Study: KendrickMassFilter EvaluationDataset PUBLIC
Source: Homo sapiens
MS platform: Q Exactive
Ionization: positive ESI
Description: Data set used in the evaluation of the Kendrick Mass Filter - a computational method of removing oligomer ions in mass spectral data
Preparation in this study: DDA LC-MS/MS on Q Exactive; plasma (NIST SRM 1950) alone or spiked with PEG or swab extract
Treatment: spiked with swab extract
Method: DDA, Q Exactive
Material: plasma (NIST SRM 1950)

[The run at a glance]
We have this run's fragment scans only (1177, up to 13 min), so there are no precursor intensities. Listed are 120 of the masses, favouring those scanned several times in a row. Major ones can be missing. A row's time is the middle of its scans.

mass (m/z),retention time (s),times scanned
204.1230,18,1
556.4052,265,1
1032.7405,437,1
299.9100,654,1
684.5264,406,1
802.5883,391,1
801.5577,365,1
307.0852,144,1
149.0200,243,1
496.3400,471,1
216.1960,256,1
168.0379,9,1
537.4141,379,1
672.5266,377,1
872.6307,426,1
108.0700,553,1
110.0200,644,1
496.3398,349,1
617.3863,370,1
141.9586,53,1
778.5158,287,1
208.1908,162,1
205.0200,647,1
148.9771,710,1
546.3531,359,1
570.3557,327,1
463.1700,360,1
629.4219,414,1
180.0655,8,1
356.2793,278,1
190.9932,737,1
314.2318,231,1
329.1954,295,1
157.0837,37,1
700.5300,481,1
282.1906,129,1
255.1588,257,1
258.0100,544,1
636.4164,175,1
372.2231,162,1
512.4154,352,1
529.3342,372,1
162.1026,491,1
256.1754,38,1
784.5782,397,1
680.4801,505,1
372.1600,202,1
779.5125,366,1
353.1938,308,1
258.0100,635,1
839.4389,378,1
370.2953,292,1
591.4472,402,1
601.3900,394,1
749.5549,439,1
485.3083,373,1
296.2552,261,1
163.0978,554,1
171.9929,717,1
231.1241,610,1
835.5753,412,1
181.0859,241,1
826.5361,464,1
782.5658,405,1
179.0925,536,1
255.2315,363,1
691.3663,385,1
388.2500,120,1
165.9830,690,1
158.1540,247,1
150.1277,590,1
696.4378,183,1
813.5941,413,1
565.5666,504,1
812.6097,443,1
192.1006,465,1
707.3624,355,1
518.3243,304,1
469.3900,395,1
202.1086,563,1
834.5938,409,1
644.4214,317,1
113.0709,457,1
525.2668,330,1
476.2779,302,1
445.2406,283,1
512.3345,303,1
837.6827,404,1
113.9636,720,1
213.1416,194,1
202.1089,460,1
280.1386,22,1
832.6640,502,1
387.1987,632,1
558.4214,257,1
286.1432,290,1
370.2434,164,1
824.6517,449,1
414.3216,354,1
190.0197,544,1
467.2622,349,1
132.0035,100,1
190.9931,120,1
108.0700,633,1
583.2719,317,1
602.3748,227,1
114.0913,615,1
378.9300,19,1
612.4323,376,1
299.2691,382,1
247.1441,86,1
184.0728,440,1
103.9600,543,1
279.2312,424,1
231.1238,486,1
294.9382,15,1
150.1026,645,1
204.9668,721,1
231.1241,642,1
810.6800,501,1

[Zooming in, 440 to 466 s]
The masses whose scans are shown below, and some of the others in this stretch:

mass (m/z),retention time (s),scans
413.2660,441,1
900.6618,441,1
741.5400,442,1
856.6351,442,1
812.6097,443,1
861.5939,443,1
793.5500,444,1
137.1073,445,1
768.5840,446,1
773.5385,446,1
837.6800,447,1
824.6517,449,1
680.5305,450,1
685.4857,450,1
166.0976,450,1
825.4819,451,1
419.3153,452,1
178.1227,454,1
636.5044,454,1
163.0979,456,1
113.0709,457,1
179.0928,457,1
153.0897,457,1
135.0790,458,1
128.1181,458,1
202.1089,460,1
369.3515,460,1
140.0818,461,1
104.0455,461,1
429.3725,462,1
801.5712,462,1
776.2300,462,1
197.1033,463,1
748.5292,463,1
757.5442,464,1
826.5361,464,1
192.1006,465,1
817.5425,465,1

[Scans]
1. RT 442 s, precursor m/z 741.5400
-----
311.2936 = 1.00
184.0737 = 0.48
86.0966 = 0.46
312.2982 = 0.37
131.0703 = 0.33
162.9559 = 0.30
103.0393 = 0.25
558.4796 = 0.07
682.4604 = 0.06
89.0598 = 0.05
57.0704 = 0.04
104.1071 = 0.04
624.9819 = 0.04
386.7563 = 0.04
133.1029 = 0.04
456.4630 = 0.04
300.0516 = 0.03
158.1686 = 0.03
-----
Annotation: Small ions: 131.0703 C6H11O3+, 103.0393 C4H7O3+, 89.0598 C4H9O2+, 86.0966 C5H12N+.

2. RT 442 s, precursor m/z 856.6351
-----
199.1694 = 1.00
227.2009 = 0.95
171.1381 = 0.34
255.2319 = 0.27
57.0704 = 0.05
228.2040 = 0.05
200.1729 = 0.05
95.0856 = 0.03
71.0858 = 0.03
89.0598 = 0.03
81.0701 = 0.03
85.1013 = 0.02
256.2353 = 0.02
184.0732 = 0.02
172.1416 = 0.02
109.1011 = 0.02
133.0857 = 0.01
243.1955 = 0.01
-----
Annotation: Likely formula C44H86O14 ([M+NH4]+, ion C44H90NO14+). Estimated probability 0.99.
Peak formulas, by exact mass:
- m/z 57.0704 C4H9+
- m/z 171.1381 C10H19O2+
- m/z 199.1694 C12H23O2+
- m/z 227.2009 C14H27O2+
- m/z 255.2319 C16H31O2+
Structure candidates for C44H86O14 [M+NH4]+, most likely first:
- CCCCCCCCCCCC(=O)OCCOCCOCCOCCOCCOCCOCCOCCOCCOCCOCCOC(=O)CCCCCCCCC (0.25)
- CCCCCCCCCCCCCC(=O)OCCOCCOCCOCCOCCOCCOCCOCCOCCOCCOCCOC(=O)CCCCCCC (in silico) (0.16)
- something else (0.59)

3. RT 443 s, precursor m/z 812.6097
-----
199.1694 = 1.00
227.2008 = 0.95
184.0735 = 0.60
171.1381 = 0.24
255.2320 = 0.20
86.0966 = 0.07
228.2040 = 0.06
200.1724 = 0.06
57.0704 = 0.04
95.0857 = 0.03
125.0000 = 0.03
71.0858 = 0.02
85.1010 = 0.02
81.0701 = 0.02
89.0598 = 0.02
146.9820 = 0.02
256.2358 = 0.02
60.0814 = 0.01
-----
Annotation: Small ions: 171.1381 C10H19O2+, 86.0966 C5H12N+.

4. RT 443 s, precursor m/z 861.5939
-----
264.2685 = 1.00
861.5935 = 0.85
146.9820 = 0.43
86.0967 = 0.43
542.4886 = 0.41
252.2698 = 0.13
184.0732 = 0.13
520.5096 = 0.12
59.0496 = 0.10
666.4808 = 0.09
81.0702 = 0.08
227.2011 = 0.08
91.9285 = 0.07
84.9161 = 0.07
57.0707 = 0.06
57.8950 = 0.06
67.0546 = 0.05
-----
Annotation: Comes out with scan 2, and together they fit one molecule, C44H86O14, as [M+NH4]+ there and [M+Na]+ here. From this scan alone: Small ions: 86.0967 C5H12N+, 81.0702 C6H9+, 67.0546 C5H7+, 59.0496 C3H7O+.

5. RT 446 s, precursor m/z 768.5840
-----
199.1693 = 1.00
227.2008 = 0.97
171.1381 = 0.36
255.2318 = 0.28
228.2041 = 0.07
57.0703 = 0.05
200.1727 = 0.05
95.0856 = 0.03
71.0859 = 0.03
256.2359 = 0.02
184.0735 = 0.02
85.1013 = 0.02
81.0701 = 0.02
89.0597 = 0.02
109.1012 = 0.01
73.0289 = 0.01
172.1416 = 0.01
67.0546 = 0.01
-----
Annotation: Likely formula C40H78O12 ([M+NH4]+, ion C40H82NO12+). Estimated probability 0.99. Class: Glycerolipids.
Peak formulas, by exact mass:
- m/z 57.0703 C4H9+
- m/z 171.1381 C10H19O2+
- m/z 199.1693 C12H23O2+
- m/z 227.2008 C14H27O2+
- m/z 255.2318 C16H31O2+
Structure candidates for C40H78O12 [M+NH4]+, most likely first:
- CCCCCCCCCCCC(=O)OCCOCCOCCOCCOCCOCCOCCOCCOCCOC(=O)CCCCCCCCC (0.44)
- CCCCCCCCCCCCCC(=O)OCCOCCOCCOCCOCCOCCOCCOCCOCCOC(=O)CCCCCCC (in silico) (0.08)
- something else (0.48)

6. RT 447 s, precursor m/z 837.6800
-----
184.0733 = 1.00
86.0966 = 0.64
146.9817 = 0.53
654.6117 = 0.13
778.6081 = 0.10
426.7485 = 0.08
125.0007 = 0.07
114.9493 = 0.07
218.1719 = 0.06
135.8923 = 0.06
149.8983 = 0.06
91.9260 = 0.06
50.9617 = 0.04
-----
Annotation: Ion formula probably C47H95N2NaO6P+. Estimated probability 0.65.
Peak formulas, by exact mass:
- m/z 86.0966 C5H12N+
- m/z 146.9817 C2H5NaO4P+
- m/z 778.6081 C44H86NNaO6P+ (loss of C3H9N)

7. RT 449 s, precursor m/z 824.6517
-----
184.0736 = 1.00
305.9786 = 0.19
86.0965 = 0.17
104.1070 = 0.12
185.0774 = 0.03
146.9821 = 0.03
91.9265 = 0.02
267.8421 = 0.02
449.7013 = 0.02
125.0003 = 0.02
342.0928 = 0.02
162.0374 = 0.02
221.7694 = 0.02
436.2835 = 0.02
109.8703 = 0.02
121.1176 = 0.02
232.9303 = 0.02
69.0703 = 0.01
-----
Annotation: Likely formula C48H90NO7P ([M+H]+, ion C48H91NO7P+). Estimated probability 0.91. Class: Glycerophospholipids.
Peak formulas, by exact mass:
- m/z 86.0965 C5H12N+
- m/z 104.1070 C5H14NO+
- m/z 184.0736 C5H15NO4P+

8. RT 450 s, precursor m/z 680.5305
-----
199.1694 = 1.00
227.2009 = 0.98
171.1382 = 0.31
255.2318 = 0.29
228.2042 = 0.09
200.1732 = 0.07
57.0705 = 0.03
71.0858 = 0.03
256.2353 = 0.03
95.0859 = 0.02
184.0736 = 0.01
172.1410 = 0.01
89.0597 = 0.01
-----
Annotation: Likely formula C36H70O10 ([M+NH4]+, ion C36H74NO10+). Estimated probability 0.99.
Peak formulas, by exact mass:
- m/z 171.1382 C10H19O2+
- m/z 199.1694 C12H23O2+
- m/z 227.2009 C14H27O2+
- m/z 255.2318 C16H31O2+
Structure candidates for C36H70O10 [M+NH4]+, most likely first:
- CCCCCCCCCCCC(=O)OCCOCCOCCOCCOCCOCCOCCOC(=O)CCCCCCCCC (0.50)
- CCCCCCCCCCCCCC(=O)OCCOCCOCCOCCOCCOCCOCCOC(=O)CCCCCCC (in silico) (0.06)
- something else (0.44)

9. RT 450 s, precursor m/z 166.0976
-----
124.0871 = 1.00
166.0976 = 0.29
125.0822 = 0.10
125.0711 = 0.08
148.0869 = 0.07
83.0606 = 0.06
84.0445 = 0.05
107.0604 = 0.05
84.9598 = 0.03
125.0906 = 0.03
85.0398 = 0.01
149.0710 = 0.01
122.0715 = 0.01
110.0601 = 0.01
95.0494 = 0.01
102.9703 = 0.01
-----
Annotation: Likely formula C8H11N3O ([M+H]+, ion C8H12N3O+). Estimated probability 0.89.
Peak formulas, by exact mass:
- m/z 83.0606 C4H7N2+ (loss of C4H5NO)
- m/z 84.0445 C4H6NO+ (loss of C4H6N2)
- m/z 107.0604 C6H7N2+ (loss of C2H5NO)
- m/z 124.0871 C6H10N3+ (loss of C2H2O)
- m/z 125.0711 C6H9N2O+ (loss of C2H3N)
- m/z 148.0869 C8H10N3+ (loss of H2O)
- m/z 166.0976 C8H12N3O+ precursor
Structure candidates for C8H11N3O [M+H]+, most likely first:
- N-(2,5-dimethylpyrimidin-4-yl)acetamide, CC(=O)Nc1nc(C)ncc1C (in silico) (0.09)
- CC(=O)Nc1cnc(C)nc1C (in silico) (0.04)
- CC(=O)Nc1nc(C)cnc1C (in silico) (0.04)
- something else (0.83)

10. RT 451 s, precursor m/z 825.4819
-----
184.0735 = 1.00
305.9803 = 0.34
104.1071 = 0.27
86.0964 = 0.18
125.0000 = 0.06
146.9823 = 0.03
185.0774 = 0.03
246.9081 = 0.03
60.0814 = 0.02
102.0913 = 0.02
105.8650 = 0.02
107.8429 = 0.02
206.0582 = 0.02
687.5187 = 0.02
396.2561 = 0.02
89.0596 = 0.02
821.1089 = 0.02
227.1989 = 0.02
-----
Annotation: Small ions: 104.1071 C5H14NO+, 86.0964 C5H12N+.

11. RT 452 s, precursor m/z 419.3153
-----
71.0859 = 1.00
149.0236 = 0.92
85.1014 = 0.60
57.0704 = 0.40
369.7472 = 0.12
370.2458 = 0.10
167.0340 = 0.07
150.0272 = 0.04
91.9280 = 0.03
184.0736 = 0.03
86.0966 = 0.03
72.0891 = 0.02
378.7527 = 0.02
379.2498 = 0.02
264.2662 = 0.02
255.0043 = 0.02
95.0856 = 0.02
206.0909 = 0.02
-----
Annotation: Ranked ion formulas (unconfirmed): C26H43O4+, score 0.87. If right, neutral C26H42O4, [M+H]+. If C26H43O4+: assigned ions: 167.0340 C8H7O4+, 149.0236 C8H5O3+, 85.1014 C6H13+, 71.0859 C5H11+, 57.0704 C4H9+.

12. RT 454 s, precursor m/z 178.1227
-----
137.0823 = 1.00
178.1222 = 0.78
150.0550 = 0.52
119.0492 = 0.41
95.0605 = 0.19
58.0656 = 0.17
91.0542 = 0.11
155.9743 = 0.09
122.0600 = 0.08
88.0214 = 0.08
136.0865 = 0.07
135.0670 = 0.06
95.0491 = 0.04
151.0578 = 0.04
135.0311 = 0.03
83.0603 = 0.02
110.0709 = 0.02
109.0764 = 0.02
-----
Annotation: Likely formula C11H16NO ([M]+, ion C11H16NO+).

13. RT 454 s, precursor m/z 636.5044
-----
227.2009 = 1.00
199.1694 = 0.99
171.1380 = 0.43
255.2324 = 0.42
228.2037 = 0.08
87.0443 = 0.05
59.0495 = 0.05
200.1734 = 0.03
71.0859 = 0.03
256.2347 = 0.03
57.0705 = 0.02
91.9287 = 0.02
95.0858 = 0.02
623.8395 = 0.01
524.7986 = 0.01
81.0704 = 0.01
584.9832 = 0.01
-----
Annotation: [M+NH4]+ of C34H66O9; probably CCCCCCCCCCCC(=O)OCCOCCOCCOCCOCCOCCOC(=O)CCCCCCCCC or a near isomer. Estimated probability 0.73.
Peak formulas, by exact mass:
- m/z 59.0495 C3H7O+
- m/z 87.0443 C4H7O2+
- m/z 171.1380 C10H19O2+
- m/z 199.1694 C12H23O2+
- m/z 227.2009 C14H27O2+
- m/z 255.2324 C16H31O2+

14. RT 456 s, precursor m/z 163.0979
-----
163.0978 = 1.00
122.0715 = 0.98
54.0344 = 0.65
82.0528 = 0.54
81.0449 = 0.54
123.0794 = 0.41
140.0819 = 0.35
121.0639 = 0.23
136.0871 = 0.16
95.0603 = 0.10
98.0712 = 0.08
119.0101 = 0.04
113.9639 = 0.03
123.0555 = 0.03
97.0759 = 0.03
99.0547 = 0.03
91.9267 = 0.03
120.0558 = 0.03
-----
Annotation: Composition C8H11N4+; not identified further. Estimated probability 1.00.
Peak formulas, by exact mass:
- m/z 54.0344 C3H4N+ (loss of C5H7N3)
- m/z 81.0449 C4H5N2+ (loss of C4H6N2)
- m/z 95.0603 C5H7N2+ (loss of C3H4N2)
- m/z 98.0712 C4H8N3+ (loss of C4H3N)
- m/z 121.0639 C6H7N3+•
- m/z 122.0715 C6H8N3+ (loss of C2H3N)
- m/z 123.0794 C6H9N3+•
- m/z 136.0871 C7H10N3+ (loss of HCN)
- m/z 163.0978 C8H11N4+ precursor

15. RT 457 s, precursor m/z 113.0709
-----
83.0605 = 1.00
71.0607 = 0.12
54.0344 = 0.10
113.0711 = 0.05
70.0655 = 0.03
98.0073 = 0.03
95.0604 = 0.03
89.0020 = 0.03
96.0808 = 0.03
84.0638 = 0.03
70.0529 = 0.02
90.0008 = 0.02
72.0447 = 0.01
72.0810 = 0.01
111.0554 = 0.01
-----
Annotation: Composition C5H9N2O+; not identified further. Estimated probability 1.00.
Peak formulas, by exact mass:
- m/z 54.0344 C3H4N+ (loss of C2H5NO)
- m/z 71.0607 C3H7N2+ (loss of C2H2O)
- m/z 83.0605 C4H7N2+ (loss of CH2O)
- m/z 113.0711 C5H9N2O+ precursor

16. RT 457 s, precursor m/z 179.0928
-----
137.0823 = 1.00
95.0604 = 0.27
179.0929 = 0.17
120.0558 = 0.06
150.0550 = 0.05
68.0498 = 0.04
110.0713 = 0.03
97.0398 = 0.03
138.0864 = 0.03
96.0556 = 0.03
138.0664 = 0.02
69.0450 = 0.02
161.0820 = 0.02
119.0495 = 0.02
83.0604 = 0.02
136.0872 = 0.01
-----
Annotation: Composition C8H11N4O+; not identified further. Estimated probability 1.00.
Peak formulas, by exact mass:
- m/z 68.0498 C4H6N+ (loss of C4H5N3O)
- m/z 95.0604 C5H7N2+ (loss of C3H4N2O)
- m/z 120.0558 C6H6N3+ (loss of C2H5NO)
- m/z 137.0823 C6H9N4+ (loss of C2H2O)
- m/z 179.0929 C8H11N4O+ precursor

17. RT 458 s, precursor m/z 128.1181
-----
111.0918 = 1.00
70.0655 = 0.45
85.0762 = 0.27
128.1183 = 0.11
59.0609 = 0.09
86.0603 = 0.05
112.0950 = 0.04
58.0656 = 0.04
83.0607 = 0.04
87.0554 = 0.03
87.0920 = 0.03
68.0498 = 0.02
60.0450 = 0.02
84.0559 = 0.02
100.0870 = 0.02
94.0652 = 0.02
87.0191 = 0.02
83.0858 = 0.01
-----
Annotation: Composition C6H14N3+; not identified further. Estimated probability 1.00.
Peak formulas, by exact mass:
- m/z 59.0609 C2H7N2+ (loss of C4H7N)
- m/z 70.0655 C4H8N+ (loss of C2H6N2)
- m/z 85.0762 C4H9N2+ (loss of C2H5N)
- m/z 111.0918 C6H11N2+ (loss of NH3)
- m/z 128.1183 C6H14N3+ precursor

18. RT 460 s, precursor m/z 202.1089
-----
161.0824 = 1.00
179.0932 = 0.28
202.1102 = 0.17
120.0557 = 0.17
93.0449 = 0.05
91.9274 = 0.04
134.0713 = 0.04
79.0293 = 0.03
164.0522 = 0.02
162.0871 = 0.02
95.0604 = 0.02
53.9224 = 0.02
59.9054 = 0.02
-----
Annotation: Composition C10H12N5+; not identified further. Estimated probability 1.00.
Peak formulas, by exact mass:
- m/z 93.0449 C5H5N2+ (loss of C5H7N3)
- m/z 120.0557 C6H6N3+ (loss of C4H6N2)
- m/z 161.0824 C8H9N4+ (loss of C2H3N)
- m/z 202.1102 C10H12N5+ precursor

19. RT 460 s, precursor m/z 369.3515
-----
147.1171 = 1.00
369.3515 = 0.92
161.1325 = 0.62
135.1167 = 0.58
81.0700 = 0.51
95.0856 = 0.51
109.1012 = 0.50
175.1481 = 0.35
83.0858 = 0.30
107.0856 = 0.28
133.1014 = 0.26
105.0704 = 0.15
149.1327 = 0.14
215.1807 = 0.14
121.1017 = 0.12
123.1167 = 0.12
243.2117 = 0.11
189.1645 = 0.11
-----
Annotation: Composition C27H45+; not identified further. Estimated probability 1.00.
Peak formulas, by exact mass:
- m/z 81.0700 C6H9+
- m/z 83.0858 C6H11+
- m/z 95.0856 C7H11+
- m/z 105.0704 C8H9+
- m/z 107.0856 C8H11+
- m/z 109.1012 C8H13+
- m/z 121.1017 C9H13+
- m/z 123.1167 C9H15+
- m/z 133.1014 C10H13+
- m/z 135.1167 C10H15+
- m/z 147.1171 C11H15+
- m/z 149.1327 C11H17+
- m/z 161.1325 C12H17+
- m/z 175.1481 C13H19+ (loss of C14H26)
- m/z 189.1645 C14H21+ (loss of C13H24)
- m/z 243.2117 C18H27+ (loss of C9H18)
- m/z 369.3515 C27H45+ precursor

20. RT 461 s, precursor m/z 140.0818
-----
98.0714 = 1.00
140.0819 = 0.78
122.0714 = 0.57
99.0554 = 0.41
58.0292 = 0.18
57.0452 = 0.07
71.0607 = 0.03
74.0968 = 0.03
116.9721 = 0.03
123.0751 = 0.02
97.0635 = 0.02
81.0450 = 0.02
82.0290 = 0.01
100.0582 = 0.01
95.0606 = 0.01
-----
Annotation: Composition C6H10N3O+; not identified further. Estimated probability 1.00. Class: Organonitrogen compounds.
Peak formulas, by exact mass:
- m/z 57.0452 C2H5N2+ (loss of C4H5NO)
- m/z 58.0292 C2H4NO+ (loss of C4H6N2)
- m/z 98.0714 C4H8N3+ (loss of C2H2O)
- m/z 99.0554 C4H7N2O+ (loss of C2H3N)
- m/z 122.0714 C6H8N3+ (loss of H2O)
- m/z 140.0819 C6H10N3O+ precursor

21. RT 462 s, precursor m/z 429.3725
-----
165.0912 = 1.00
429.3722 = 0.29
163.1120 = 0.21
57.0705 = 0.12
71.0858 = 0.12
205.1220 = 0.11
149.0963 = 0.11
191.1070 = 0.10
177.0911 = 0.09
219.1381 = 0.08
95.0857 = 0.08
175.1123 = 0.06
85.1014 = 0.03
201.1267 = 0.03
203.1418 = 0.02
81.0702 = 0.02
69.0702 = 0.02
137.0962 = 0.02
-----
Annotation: Composition C29H49O2+; not identified further. Estimated probability 0.99. Class: Prenol lipids.
Peak formulas, by exact mass:
- m/z 57.0705 C4H9+
- m/z 71.0858 C5H11+
- m/z 95.0857 C7H11+
- m/z 149.0963 C10H13O+
- m/z 163.1120 C11H15O+
- m/z 165.0912 C10H13O2+
- m/z 175.1123 C12H15O+
- m/z 177.0911 C11H13O2+
- m/z 191.1070 C12H15O2+
- m/z 205.1220 C13H17O2+
- m/z 219.1381 C14H19O2+
- m/z 429.3722 C29H49O2+ precursor

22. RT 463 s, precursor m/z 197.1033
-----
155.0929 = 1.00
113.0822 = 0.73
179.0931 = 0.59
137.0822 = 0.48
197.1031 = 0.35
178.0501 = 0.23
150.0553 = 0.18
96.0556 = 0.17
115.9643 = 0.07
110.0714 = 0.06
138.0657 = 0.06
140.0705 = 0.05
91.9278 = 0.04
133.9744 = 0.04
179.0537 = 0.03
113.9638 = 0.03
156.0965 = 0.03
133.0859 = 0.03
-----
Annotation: Likely formula C8H12N4O2 ([M+H]+, ion C8H13N4O2+). Estimated probability 0.96.
Peak formulas, by exact mass:
- m/z 96.0556 C4H6N3+ (loss of C4H7NO2)
- m/z 110.0714 C5H8N3+ (loss of C3H5NO2)
- m/z 113.0822 C4H9N4+ (loss of C4H4O2)
- m/z 137.0822 C6H9N4+ (loss of C2H4O2)
- m/z 138.0657 C6H8N3O+ (loss of C2H5NO)
- m/z 140.0705 C7H10NO2+ (loss of CH3N3)
- m/z 155.0929 C6H11N4O+ (loss of C2H2O)
- m/z 179.0931 C8H11N4O+ (loss of H2O)
- m/z 197.1031 C8H13N4O2+ precursor

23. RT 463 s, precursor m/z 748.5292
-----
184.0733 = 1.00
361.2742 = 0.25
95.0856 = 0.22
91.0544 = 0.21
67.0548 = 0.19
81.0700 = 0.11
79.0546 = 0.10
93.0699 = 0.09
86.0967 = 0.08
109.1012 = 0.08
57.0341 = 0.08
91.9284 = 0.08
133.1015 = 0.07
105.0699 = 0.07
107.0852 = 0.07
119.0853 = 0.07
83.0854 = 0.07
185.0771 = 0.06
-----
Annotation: Composition C43H75NO7P+; not identified further. Estimated probability 0.99. Class: Glycerophospholipids.
Peak formulas, by exact mass:
- m/z 57.0341 C3H5O+
- m/z 67.0548 C5H7+
- m/z 79.0546 C6H7+
- m/z 81.0700 C6H9+
- m/z 83.0854 C6H11+
- m/z 86.0967 C5H12N+
- m/z 91.0544 C7H7+
- m/z 93.0699 C7H9+
- m/z 95.0856 C7H11+
- m/z 105.0699 C8H9+
- m/z 107.0852 C8H11+
- m/z 109.1012 C8H13+
- m/z 119.0853 C9H11+
- m/z 133.1015 C10H13+
- m/z 184.0733 C5H15NO4P+
- m/z 361.2742 C23H37O3+

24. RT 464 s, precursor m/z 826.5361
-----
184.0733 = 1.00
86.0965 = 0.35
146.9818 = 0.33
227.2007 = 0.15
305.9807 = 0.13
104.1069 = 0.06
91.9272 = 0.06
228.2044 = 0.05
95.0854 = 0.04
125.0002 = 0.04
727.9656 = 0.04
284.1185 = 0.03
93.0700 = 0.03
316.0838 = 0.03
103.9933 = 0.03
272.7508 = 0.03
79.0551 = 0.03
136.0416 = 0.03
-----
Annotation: Small ions: 104.1069 C5H14NO+, 86.0965 C5H12N+.

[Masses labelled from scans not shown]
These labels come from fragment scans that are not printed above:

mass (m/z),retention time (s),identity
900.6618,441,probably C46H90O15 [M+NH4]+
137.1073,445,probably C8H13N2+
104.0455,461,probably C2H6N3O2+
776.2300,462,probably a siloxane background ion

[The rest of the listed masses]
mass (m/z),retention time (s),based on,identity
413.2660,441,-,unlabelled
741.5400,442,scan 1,unlabelled
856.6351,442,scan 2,probably C44H86O14 [M+NH4]+
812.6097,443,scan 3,unlabelled
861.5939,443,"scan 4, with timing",probably [M+Na]+ of the molecule that gives 856.6351 (C44H86O14)
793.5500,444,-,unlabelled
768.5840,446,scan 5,probably C40H78O12 [M+NH4]+
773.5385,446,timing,probably [M+Na]+ of the molecule that gives 768.5840 (C40H78O12)
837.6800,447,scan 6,tentatively C47H95N2NaO6P+
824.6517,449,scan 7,probably C48H90NO7P [M+H]+
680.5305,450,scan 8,probably C36H70O10 [M+NH4]+
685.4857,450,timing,probably [M+Na]+ of the molecule that gives 680.5305 (C36H70O10)
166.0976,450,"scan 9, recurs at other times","probably C8H11N3O [M+H]+ (perhaps background, or a peak's tail)"
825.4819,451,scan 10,unlabelled
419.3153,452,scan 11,unlabelled
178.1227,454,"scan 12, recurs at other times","probably C11H16NO [M]+ (perhaps background, or a peak's tail)"
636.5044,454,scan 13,"likely CCCCCCCCCCCC(=O)OCCOCCOCCOCCOCCOCCOC(=O)CCCCCCCCC or an isomer, C34H66O9 [M+NH4]+, usually a lab contaminant"
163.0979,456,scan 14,C8H11N4+
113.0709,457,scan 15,C5H9N2O+
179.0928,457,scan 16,C8H11N4O+
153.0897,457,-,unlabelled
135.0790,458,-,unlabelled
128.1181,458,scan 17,C6H14N3+
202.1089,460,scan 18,C10H12N5+
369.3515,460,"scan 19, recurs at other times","C27H45+ (perhaps background, or a peak's tail)"
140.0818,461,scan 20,C6H10N3O+
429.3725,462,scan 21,C29H49O2+
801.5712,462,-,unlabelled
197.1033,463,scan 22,probably C8H12N4O2 [M+H]+
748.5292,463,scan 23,C43H75NO7P+
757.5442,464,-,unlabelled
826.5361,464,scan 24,unlabelled
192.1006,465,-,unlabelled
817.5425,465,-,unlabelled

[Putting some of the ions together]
- At 442 s, 2 masses probably come from one molecule, C44H86O14: 856.6351 [M+NH4]+ and 861.5939 [M+Na]+.
- At 446 s, 2 masses probably come from one molecule, C40H78O12: 768.5840 [M+NH4]+ and 773.5385 [M+Na]+.
- At 450 s, 2 masses probably come from one molecule, C36H70O10: 680.5305 [M+NH4]+ and 685.4857 [M+Na]+.